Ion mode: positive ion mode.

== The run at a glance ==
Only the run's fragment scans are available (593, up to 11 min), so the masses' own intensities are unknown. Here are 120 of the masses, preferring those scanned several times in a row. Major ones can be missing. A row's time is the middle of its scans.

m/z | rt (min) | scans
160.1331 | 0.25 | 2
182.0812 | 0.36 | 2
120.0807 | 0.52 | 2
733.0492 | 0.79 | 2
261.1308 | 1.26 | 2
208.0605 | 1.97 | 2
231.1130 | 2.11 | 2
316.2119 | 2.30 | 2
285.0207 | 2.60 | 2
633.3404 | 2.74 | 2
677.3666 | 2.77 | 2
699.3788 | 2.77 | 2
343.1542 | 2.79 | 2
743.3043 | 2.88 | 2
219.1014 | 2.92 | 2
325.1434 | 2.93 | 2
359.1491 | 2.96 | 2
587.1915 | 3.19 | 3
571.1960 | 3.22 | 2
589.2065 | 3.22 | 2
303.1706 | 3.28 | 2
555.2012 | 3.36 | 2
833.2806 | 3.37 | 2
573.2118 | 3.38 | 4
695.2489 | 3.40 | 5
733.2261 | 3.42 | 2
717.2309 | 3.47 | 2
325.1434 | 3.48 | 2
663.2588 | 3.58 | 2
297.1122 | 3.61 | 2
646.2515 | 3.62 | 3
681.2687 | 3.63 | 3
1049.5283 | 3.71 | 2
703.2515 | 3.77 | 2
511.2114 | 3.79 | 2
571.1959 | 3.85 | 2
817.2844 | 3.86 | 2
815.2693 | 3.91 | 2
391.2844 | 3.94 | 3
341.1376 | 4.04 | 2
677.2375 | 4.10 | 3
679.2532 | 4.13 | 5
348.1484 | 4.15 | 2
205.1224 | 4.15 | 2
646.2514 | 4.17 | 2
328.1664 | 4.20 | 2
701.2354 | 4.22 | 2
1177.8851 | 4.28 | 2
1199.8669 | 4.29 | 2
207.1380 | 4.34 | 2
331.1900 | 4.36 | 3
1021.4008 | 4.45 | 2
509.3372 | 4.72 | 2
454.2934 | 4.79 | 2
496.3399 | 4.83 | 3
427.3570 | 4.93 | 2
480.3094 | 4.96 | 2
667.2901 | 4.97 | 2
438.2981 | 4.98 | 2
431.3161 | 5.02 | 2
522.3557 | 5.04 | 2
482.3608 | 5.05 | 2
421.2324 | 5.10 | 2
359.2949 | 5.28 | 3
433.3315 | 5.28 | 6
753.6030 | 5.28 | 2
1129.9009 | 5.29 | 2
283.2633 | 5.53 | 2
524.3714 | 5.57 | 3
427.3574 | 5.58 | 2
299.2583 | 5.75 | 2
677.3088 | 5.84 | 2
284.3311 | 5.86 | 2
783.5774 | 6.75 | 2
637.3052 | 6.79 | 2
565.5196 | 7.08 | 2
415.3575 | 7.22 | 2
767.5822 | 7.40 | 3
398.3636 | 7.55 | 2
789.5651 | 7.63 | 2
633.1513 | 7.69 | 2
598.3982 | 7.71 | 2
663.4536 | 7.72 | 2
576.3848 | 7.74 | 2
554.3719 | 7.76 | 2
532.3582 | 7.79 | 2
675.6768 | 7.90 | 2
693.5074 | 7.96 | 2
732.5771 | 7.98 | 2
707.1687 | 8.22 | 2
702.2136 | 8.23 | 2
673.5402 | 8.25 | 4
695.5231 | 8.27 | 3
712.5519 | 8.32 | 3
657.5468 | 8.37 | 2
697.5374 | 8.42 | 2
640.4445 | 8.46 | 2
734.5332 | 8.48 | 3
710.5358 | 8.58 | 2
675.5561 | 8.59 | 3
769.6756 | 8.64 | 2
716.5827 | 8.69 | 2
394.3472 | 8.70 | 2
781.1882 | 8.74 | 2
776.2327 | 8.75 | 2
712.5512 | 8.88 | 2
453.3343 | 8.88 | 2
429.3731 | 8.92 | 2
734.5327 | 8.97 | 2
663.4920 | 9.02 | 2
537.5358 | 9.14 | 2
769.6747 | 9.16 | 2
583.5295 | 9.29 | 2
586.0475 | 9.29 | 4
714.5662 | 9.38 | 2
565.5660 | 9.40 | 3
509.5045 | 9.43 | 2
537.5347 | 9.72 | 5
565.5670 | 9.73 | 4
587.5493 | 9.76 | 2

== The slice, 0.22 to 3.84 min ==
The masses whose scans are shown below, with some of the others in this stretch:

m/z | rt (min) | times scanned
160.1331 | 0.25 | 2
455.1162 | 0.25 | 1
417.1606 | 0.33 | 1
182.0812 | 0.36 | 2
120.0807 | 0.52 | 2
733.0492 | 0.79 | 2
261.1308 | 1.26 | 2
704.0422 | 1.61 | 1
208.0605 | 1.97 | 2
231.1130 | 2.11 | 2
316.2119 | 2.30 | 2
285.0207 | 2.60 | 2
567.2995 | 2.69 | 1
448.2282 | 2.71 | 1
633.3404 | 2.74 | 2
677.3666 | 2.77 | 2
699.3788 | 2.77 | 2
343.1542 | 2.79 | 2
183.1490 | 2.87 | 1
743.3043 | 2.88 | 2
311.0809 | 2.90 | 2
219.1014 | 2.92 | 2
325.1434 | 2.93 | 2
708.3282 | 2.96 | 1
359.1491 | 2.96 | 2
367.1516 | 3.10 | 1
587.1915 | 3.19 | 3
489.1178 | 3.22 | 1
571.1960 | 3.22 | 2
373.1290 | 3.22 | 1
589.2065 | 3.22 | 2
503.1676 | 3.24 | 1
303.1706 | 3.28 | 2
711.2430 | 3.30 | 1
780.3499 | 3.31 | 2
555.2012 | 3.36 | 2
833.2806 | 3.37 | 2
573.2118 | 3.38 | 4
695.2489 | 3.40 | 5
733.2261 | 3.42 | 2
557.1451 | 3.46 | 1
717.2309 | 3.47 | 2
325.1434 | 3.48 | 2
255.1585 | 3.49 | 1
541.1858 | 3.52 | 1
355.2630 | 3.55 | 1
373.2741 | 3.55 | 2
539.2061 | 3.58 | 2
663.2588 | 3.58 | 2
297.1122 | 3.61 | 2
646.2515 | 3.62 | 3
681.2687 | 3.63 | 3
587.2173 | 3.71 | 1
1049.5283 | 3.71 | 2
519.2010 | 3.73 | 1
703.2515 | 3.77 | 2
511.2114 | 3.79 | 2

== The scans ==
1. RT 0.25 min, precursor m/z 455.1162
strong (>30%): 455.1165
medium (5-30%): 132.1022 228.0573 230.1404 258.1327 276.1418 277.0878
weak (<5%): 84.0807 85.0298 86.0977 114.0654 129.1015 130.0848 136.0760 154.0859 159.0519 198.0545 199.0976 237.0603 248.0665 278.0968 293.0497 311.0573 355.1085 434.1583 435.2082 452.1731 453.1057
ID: Low-mass fragments fit 154.0859 C8H12NO2+, 136.0760 C8H10NO+, 132.1022 C6H14NO2+, 84.0807 C5H10N+. No confident formula. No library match.

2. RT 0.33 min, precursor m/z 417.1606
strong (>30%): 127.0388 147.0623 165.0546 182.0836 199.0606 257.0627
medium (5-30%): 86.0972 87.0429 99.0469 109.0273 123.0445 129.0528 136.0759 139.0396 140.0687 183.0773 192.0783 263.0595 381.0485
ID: Low-mass fragments fit 136.0759 C8H10NO+, 127.0388 C6H7O3+. No confident formula. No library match.

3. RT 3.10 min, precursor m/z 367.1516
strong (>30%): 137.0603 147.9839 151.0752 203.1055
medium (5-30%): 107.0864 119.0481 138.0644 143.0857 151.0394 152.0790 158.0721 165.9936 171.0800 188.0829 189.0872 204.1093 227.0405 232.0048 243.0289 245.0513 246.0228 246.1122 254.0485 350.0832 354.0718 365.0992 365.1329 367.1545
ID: Likely formula C20H24O5 ([M+Na]+, ion C20H24NaO5+).

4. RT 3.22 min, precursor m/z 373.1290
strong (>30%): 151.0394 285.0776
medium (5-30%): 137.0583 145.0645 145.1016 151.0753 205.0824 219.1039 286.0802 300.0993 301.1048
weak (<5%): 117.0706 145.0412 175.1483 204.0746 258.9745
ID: Best ion formula, uncertain: C20H21O7+. This ion alone may not settle the call.
Fragment ions:
117.0706 C9H9+
145.0645 C10H9O+
145.1016 C11H13+
151.0394 C8H7O3+
151.0753 C9H11O2+
300.0993 C17H16O5+•

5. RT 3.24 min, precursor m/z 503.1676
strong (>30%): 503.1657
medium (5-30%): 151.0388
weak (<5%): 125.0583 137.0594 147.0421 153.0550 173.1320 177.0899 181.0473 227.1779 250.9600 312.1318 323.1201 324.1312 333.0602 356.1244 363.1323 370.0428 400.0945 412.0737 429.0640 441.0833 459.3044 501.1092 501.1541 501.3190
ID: Low-mass fragments fit 173.1320 C13H17+, 153.0550 C8H9O3+. No confident formula. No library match.

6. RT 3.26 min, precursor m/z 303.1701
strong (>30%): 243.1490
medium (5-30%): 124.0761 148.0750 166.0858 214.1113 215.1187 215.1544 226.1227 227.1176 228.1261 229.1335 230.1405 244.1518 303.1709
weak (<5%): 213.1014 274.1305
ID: [M+H]+ of C17H22N2O3; a weak lead is CCC1=C(C)C(=O)NC1=Cc1[nH]c(C)c(CCC(=O)O)c1C or something close to it. Class: Tetrapyrroles and derivatives.
Ranked candidates for C17H22N2O3 [M+H]+:
CCC1=C(C)C(=O)NC1=Cc1[nH]c(C)c(CCC(=O)O)c1C (0.20)
CCC1=C(CC)C(=Cc2[nH]cc(CCC(=O)O)c2C)NC1=O (0.04)
CCC1=C(C)C(=O)NC1=Cc1cc(C)c(CCCC(=O)O)[nH]1 (0.03)
other (0.73)
Fragment ions:
124.0761 C7H10NO+
148.0750 C9H10NO+
166.0858 C9H12NO2+
213.1014 C13H13N2O+ loss of C4H10O2
215.1187 C13H15N2O+ loss of C4H8O2
215.1544 C14H19N2+ loss of C3H4O3
226.1227 C15H16NO+ loss of C2H7NO2
227.1176 C14H15N2O+ loss of C3H8O2
229.1335 C14H17N2O+ loss of C3H6O2
230.1405 C14H18N2O+•
243.1490 C15H19N2O+ loss of C2H4O2
303.1709 precursor

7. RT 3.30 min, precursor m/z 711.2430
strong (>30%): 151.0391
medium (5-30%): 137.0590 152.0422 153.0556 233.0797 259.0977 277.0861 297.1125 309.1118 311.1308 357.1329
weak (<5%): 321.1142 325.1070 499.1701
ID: Best ion formula, uncertain: C40H39O12+.
Fragment ions:
137.0590 C8H9O2+
151.0391 C8H7O3+
233.0797 C13H13O4+
277.0861 C18H13O3+
297.1125 C18H17O4+
309.1118 C19H17O4+
325.1070 C19H17O5+
357.1329 C20H21O6+
499.1701 C37H23O2+

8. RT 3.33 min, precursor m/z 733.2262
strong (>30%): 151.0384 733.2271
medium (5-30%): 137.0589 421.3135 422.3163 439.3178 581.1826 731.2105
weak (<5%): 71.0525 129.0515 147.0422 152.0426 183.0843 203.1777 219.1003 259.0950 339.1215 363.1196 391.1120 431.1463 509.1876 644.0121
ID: Best ion formula, uncertain: C40H38NaO12+. This ion alone may not settle the call.
Fragment ions:
129.0515 C4H10NaO3+
137.0589 C8H9O2+
147.0422 C7H8NaO2+
151.0384 C8H7O3+
339.1215 C20H19O5+
363.1196 C20H20NaO5+
431.1463 C24H24NaO6+
733.2271 precursor

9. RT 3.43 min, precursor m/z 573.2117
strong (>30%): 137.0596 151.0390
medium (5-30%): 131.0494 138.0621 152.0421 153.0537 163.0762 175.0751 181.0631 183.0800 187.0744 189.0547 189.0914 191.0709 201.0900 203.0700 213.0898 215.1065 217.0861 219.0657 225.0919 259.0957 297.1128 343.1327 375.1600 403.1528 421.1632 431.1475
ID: Best ion formula, uncertain: C33H33O9+.
Fragment ions:
131.0494 C9H7O+
137.0596 C8H9O2+
151.0390 C8H7O3+
153.0537 C8H9O3+
175.0751 C11H11O2+
183.0800 C13H11O+
187.0744 C12H11O2+
189.0547 C11H9O3+
189.0914 C12H13O2+
191.0709 C11H11O3+
201.0900 C13H13O2+
203.0700 C12H11O3+
215.1065 C14H15O2+
217.0861 C13H13O3+
219.0657 C12H11O4+
259.0957 C15H15O4+
297.1128 C18H17O4+
343.1327 C23H19O3+
375.1600 C24H23O4+
403.1528 C25H23O5+
421.1632 C25H25O6+
431.1475 C26H23O6+

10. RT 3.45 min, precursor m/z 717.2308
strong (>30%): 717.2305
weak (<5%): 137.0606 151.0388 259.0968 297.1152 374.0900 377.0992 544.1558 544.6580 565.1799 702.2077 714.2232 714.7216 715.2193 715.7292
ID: Ion formula C40H38NaO11+; adduct and structure open. This ion alone may not settle the call.

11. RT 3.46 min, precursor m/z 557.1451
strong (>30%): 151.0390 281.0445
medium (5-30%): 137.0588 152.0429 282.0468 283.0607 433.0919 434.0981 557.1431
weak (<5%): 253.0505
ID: Likely formula C31H24O10 ([M+H]+, ion C31H25O10+).
Fragment ions:
137.0588 C8H9O2+
151.0390 C8H7O3+
281.0445 C16H9O5+
283.0607 C16H11O5+
433.0919 C24H17O8+
557.1431 precursor

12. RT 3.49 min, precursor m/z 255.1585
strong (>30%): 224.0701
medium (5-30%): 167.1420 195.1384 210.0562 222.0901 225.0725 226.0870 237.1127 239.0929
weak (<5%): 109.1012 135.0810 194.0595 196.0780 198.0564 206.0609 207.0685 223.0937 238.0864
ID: Best ion formula, uncertain: C14H23O4+. This scan alone may not settle the call. Much of the strong signal is not assigned to this ion.

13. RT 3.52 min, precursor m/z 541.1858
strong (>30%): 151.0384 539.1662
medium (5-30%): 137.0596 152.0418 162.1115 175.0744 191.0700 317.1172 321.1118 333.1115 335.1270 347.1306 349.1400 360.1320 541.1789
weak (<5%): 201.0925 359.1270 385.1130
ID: Low-mass fragments fit 151.0384 C8H7O3+, 137.0596 C8H9O2+. No confident formula. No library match.

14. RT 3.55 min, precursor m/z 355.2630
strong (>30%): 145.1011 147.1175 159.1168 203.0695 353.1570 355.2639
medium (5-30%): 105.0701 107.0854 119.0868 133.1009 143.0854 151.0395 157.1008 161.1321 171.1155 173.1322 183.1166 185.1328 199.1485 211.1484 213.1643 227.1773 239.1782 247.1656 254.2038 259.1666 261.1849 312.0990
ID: Likely formula C24H38O4 ([M+H-2H2O]+, ion C24H35O2+). Class: Steroids and steroid derivatives.
Ranked candidates for C24H38O4 [M+H-2H2O]+:
Apocholic acid, CC(CCC(=O)O)C1CCC2=C3CCC4CC(O)CCC4(C)C3CC(O)C21C (0.16)
CC(CCC(=O)O)C1CCC2C3C(O)CC4CCC=CC4(C)C3CC(O)C12C (0.10)
other (0.74)
Fragment ions:
105.0701 C8H9+
107.0854 C8H11+
133.1009 C10H13+
143.0854 C11H11+
145.1011 C11H13+
147.1175 C11H15+
157.1008 C12H13+
159.1168 C12H15+
161.1321 C12H17+
173.1322 C13H17+
183.1166 C14H15+
185.1328 C14H17+
199.1485 C15H19+
211.1484 C16H19+
213.1643 C16H21+
261.1849 C17H25O2+ loss of C7H10
355.2639 precursor

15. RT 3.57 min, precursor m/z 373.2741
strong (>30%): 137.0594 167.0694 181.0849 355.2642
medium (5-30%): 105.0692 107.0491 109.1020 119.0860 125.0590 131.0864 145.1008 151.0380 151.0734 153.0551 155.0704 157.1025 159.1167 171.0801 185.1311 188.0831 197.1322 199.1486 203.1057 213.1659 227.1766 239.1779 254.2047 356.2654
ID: Comes out with scan 14, and the two masses fit one molecule, C24H38O4, as [M+H-2H2O]+ there and [M+H-H2O]+ here. The ion is then C24H37O3+.
Ranked candidates for C24H40O5 [M+H-2H2O]+:
cholic acid, CC(CCC(=O)O)C1CCC2C3C(O)CC4CC(O)CCC4(C)C3CC(O)C12C (0.30)
other (0.70)
Fragment ions:
105.0692 C8H9+
107.0491 C7H7O+
109.1020 C8H13+
119.0860 C9H11+
125.0590 C7H9O2+
137.0594 C8H9O2+
145.1008 C11H13+
151.0380 C8H7O3+
153.0551 C8H9O3+
155.0704 C8H11O3+
159.1167 C12H15+
167.0694 C9H11O3+
171.0801 C12H11O+
181.0849 C10H13O3+
188.0831 C12H12O2+•
197.1322 C15H17+
199.1486 C15H19+
203.1057 C13H15O2+

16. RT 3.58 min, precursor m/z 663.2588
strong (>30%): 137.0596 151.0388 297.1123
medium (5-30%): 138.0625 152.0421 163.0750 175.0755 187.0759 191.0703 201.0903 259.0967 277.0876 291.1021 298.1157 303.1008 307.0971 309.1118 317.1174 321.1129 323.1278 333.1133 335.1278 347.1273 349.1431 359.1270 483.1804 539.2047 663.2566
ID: Best ion formula, uncertain: C40H39O9+.
Fragment ions:
137.0596 C8H9O2+
151.0388 C8H7O3+
163.0750 C10H11O2+
175.0755 C11H11O2+
187.0759 C12H11O2+
191.0703 C11H11O3+
201.0903 C13H13O2+
259.0967 C15H15O4+
291.1021 C19H15O3+
297.1123 C18H17O4+
303.1008 C20H15O3+
307.0971 C19H15O4+
309.1118 C19H17O4+
317.1174 C21H17O3+
321.1129 C20H17O4+
323.1278 C20H19O4+
335.1278 C21H19O4+
347.1273 C22H19O4+
349.1431 C22H21O4+
359.1270 C23H19O4+
483.1804 C30H27O6+
539.2047 C33H31O7+
663.2566 precursor

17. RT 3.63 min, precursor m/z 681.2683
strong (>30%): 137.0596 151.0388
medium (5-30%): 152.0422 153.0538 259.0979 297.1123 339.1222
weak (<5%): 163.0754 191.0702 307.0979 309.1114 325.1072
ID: [M+H]+ of C40H40O10; best candidate, uncertain: Ramonanin B, (rel)-, C=C1C(c2ccc(O)c(OC)c2)OC(c2ccc(O)c(OC)c2)C12CCC1=C(C2)C(c2ccc(O)c(OC)c2)OC1c1ccc(O)c(OC)c1.
Ranked candidates for C40H40O10 [M+H]+:
Ramonanin B, (rel)-, C=C1C(c2ccc(O)c(OC)c2)OC(c2ccc(O)c(OC)c2)C12CCC1=C(C2)C(c2ccc(O)c(OC)c2)OC1c1ccc(O)c(OC)c1 (0.69)
other (0.31)
Fragment ions:
137.0596 C8H9O2+
151.0388 C8H7O3+
153.0538 C8H9O3+
163.0754 C10H11O2+
191.0702 C11H11O3+
297.1123 C18H17O4+
309.1114 C19H17O4+
325.1072 C19H17O5+
339.1222 C20H19O5+

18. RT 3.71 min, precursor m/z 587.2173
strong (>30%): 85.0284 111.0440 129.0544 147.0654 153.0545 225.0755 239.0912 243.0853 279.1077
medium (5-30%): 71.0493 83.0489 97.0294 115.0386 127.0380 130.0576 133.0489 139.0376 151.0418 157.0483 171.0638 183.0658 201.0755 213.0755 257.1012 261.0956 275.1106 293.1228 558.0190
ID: Best ion formula, uncertain: C23H39O17+. Class: Organooxygen compounds.
Fragment ions:
71.0493 C4H7O+
83.0489 C5H7O+
85.0284 C4H5O2+
111.0440 C6H7O2+
115.0386 C5H7O3+
127.0380 C6H7O3+
129.0544 C6H9O3+
133.0489 C5H9O4+
147.0654 C6H11O4+
153.0545 C8H9O3+
183.0658 C9H11O4+
201.0755 C9H13O5+
213.0755 C10H13O5+
225.0755 C11H13O5+
239.0912 C12H15O5+
243.0853 C11H15O6+
257.1012 C12H17O6+
279.1077 C11H19O8+
293.1228 C12H21O8+

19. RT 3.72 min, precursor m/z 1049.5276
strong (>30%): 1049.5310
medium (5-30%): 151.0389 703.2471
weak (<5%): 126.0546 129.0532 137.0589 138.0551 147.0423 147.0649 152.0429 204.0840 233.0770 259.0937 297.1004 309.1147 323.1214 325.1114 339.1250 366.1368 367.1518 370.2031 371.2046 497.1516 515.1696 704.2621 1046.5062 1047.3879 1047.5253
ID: Likely formula C52H82O20 ([M+Na]+, ion C52H82NaO20+). This ion alone may not settle the call.
Fragment ions:
137.0589 C8H9O2+
147.0423 C7H8NaO2+
147.0649 C6H11O4+
151.0389 C8H7O3+
259.0937 C13H16NaO4+
309.1147 C10H22NaO9+
339.1250 C11H24NaO10+
367.1518 C20H24NaO5+
371.2046 C17H32NaO7+
515.1696 C30H27O8+

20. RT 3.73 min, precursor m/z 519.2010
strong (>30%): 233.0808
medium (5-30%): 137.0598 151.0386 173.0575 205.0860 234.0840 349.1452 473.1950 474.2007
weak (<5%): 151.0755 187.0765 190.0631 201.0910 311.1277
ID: Best ion formula, uncertain: C30H31O8+.
Fragment ions:
137.0598 C8H9O2+
151.0386 C8H7O3+
151.0755 C9H11O2+
201.0910 C13H13O2+
205.0860 C12H13O3+
233.0808 C13H13O4+
311.1277 C19H19O4+
473.1950 C29H29O6+ loss of CH2O2

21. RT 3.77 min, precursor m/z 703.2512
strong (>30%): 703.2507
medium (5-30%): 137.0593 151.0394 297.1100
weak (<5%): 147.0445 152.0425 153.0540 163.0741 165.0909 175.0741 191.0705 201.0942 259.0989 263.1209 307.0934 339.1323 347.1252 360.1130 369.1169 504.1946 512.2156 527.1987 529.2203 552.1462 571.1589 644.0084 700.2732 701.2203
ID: [M+Na]+ of C40H40O10; best candidate, uncertain: Ramonanin B, (rel)-, C=C1C(c2ccc(O)c(OC)c2)OC(c2ccc(O)c(OC)c2)C12CCC1=C(C2)C(c2ccc(O)c(OC)c2)OC1c1ccc(O)c(OC)c1.
Ranked candidates for C40H40O10 [M+Na]+:
Ramonanin B, (rel)-, C=C1C(c2ccc(O)c(OC)c2)OC(c2ccc(O)c(OC)c2)C12CCC1=C(C2)C(c2ccc(O)c(OC)c2)OC1c1ccc(O)c(OC)c1 (0.52)
other (0.48)
Fragment ions:
137.0593 C8H9O2+
147.0445 C9H7O2+
151.0394 C8H7O3+
153.0540 C8H9O3+
165.0909 C10H13O2+
191.0705 C11H11O3+
297.1100 C16H18NaO4+
307.0934 C17H16NaO4+
347.1252 C20H20NaO4+
369.1169 C17H21O9+
571.1589 C32H27O10+
703.2507 precursor

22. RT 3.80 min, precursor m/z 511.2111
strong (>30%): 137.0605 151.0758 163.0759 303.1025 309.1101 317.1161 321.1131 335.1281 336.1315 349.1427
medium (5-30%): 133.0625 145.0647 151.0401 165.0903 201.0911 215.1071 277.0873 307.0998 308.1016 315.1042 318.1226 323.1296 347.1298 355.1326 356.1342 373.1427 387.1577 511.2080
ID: Likely calcium adduct ion: CaC18H39N4O8S+.

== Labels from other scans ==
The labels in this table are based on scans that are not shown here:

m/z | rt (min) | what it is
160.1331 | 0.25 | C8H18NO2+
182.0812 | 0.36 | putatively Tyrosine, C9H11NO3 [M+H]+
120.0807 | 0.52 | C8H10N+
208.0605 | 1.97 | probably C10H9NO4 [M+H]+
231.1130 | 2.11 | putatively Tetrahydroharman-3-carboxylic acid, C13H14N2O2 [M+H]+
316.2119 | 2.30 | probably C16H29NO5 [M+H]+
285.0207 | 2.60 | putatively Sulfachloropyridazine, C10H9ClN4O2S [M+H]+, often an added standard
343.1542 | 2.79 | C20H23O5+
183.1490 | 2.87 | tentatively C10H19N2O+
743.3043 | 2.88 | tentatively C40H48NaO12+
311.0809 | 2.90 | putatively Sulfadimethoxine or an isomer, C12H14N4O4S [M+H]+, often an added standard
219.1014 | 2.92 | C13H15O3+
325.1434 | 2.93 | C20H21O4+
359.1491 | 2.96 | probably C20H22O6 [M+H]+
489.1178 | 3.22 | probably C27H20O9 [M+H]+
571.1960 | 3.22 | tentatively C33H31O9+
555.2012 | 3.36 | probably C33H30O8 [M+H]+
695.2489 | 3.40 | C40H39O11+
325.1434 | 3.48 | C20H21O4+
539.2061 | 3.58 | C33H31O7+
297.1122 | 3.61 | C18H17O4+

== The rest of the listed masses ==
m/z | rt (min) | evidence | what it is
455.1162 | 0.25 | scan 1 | unknown
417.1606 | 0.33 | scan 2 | unknown
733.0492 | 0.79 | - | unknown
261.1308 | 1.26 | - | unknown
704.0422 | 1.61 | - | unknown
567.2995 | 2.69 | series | likely an ethoxylated polymer, in a series with steps of C2H4O
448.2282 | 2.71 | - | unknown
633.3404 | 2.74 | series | likely an ethoxylated polymer, in a series with steps of C2H4O
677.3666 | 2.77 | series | likely an ethoxylated polymer, in a series with steps of C2H4O
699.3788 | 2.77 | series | likely an ethoxylated polymer, in a series with steps of C2H4O
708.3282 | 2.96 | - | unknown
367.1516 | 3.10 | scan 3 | probably C20H24O5 [M+Na]+
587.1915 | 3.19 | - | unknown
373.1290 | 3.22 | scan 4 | tentatively C20H21O7+
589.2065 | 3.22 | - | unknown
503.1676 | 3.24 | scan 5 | unknown
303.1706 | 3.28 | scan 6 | tentatively CCC1=C(C)C(=O)NC1=Cc1[nH]c(C)c(CCC(=O)O)c1C or an isomer, C17H22N2O3 [M+H]+
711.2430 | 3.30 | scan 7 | tentatively C40H39O12+
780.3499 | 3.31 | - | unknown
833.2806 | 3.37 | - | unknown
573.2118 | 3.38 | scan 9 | tentatively C33H33O9+
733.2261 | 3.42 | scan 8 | tentatively C40H38NaO12+
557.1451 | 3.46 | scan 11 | probably C31H24O10 [M+H]+
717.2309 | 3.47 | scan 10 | probably C40H38NaO11+
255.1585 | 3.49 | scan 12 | tentatively C14H23O4+ (the spectrum may be mixed)
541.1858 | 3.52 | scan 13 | unknown
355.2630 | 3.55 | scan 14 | probably C24H38O4 [M+H-2H2O]+
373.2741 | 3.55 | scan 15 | C24H37O3+
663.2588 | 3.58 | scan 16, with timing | probably [M+H-H2O]+ of the molecule that gives 681.2687 (tentatively Ramonanin B, (rel)-)
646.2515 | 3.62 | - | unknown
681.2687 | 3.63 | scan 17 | tentatively Ramonanin B, (rel)-, C40H40O10 [M+H]+
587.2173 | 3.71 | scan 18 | tentatively C23H39O17+
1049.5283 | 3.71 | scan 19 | probably C52H82O20 [M+Na]+
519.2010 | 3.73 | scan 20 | tentatively C30H31O8+
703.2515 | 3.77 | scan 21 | tentatively Ramonanin B, (rel)-, C40H40O10 [M+Na]+
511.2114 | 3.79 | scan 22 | probably a calcium adduct ion

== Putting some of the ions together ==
- At 3.63 min, 2 masses probably come from one molecule, tentatively Ramonanin B, (rel)- (C40H40O10): 681.2687 [M+H]+ and 663.2588 [M+H-H2O]+.